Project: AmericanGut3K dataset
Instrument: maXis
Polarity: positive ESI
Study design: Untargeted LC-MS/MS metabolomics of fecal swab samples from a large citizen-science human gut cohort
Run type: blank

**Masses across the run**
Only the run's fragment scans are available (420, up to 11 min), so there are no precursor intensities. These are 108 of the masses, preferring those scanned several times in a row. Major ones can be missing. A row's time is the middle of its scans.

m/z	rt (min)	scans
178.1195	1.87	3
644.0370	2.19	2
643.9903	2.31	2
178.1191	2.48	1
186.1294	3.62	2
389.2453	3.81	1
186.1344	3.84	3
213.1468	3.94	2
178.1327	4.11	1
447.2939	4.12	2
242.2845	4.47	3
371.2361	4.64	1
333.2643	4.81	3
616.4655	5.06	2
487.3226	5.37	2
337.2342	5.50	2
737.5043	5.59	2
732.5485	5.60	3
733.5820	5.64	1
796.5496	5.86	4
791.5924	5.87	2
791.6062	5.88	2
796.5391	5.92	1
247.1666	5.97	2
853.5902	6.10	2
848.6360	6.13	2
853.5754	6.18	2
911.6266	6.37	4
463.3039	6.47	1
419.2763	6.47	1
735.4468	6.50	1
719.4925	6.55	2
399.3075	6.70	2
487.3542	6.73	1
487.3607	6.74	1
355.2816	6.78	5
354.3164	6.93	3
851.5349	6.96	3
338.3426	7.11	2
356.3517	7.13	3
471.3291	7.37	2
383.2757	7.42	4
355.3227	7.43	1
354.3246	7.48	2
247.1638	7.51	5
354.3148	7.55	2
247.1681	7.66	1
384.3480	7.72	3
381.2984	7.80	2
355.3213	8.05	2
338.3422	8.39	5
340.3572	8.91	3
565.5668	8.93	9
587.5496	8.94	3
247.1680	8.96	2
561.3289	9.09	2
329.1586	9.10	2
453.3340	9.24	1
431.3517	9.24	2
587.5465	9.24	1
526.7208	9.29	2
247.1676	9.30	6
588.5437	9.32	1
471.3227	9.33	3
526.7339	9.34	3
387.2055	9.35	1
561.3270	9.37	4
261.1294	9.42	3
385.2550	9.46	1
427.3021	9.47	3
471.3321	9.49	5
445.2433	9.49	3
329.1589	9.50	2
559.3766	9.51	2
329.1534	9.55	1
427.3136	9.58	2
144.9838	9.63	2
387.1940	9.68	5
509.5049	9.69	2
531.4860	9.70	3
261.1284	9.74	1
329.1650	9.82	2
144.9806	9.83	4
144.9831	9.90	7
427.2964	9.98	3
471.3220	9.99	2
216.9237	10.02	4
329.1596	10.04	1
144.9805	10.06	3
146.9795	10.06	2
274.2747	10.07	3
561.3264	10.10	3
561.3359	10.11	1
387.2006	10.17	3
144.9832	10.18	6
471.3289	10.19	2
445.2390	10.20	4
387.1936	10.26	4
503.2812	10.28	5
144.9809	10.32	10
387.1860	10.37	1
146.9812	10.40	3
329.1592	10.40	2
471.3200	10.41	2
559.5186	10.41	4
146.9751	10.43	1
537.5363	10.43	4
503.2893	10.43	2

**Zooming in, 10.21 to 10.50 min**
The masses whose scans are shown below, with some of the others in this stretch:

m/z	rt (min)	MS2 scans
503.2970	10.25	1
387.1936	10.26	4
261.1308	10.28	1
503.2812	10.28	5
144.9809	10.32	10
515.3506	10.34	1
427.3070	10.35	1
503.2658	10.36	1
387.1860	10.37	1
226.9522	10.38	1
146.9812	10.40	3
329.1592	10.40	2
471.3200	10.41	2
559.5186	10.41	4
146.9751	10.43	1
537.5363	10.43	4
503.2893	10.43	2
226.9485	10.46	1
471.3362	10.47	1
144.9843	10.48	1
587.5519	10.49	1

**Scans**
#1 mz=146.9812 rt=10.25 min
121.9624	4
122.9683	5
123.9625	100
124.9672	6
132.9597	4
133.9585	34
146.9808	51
Reads as inorganic or metal-containing ion. Confidence 0.80.

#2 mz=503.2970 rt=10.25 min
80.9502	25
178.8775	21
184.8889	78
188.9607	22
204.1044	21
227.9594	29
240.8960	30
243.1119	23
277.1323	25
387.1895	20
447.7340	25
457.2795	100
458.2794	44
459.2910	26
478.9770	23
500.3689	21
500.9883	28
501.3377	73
Tentative composition C27H44NaO7+. A better scan would help confirm this.

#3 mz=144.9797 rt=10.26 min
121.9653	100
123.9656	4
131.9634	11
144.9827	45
Reads as inorganic or metal-containing ion. Confidence 0.80.

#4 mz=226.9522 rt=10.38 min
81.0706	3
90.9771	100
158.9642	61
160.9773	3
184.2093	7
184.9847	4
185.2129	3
Reads as salt cluster ion. A better scan would help confirm this. Confidence 0.95.

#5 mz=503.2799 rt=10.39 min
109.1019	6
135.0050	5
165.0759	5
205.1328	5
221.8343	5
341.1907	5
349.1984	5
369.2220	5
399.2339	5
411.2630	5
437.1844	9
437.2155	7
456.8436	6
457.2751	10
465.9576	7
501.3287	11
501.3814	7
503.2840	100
Neutral losses: CH2O2 to 457.2751. Fragments with one fitting formula: 109.1019 C8H13+.

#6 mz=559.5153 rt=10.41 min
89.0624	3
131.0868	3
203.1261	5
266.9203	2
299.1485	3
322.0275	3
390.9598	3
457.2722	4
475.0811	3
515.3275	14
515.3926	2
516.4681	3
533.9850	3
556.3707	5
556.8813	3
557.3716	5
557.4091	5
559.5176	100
Tentative composition C34H68N2NaO2+. This ion alone may not settle the call.

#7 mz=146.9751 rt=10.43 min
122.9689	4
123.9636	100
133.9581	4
Reads as inorganic or metal-containing ion. Confidence 0.80.

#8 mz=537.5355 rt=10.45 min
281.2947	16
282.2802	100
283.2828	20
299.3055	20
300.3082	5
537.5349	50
Tentatively N-[2-(hexadecanoylamino)ethyl]hexadecanamide, CCCCCCCCCCCCCCCC(=O)NCCNC(=O)CCCCCCCCCCCCCCC or a related isomer (C34H68N2O2, [M+H]+). Confidence 0.68. Class: Fatty Acyls.
Peak formulas, by exact mass: 537.5349 C34H69N2O2+ precursor; 299.3055 C18H39N2O+; 282.2802 C18H36NO+; 281.2947 C18H37N2+

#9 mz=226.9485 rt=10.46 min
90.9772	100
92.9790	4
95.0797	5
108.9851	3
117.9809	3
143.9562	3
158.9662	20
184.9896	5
Reads as salt cluster ion. A better scan would help confirm this. Confidence 0.78.

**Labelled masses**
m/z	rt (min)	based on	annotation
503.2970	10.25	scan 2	tentatively C27H44NaO7+
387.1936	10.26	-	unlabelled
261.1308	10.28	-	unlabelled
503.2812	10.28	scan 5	unlabelled
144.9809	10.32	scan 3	probably an inorganic or metal-containing ion
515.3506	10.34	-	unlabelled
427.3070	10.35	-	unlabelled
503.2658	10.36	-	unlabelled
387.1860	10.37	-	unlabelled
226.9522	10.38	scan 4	probably a salt cluster ion
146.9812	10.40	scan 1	probably an inorganic or metal-containing ion
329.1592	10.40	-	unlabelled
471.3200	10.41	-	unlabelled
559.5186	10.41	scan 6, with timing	probably [M+Na]+ of the molecule that gives 537.5363 (tentatively N-[2-(hexadecanoylamino)ethyl]hexadecanamide or an isomer), usually a lab contaminant
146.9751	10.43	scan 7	probably an inorganic or metal-containing ion
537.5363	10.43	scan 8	tentatively N-[2-(hexadecanoylamino)ethyl]hexadecanamide or an isomer, C34H68N2O2 [M+H]+, usually a lab contaminant
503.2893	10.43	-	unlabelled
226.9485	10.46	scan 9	probably a salt cluster ion
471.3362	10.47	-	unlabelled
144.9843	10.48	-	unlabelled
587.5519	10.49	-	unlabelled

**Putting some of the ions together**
- At 10.43 min, 2 masses probably come from one molecule, tentatively N-[2-(hexadecanoylamino)ethyl]hexadecanamide or an isomer (C34H68N2O2), usually a lab contaminant: 537.5363 [M+H]+ and 559.5186 [M+Na]+.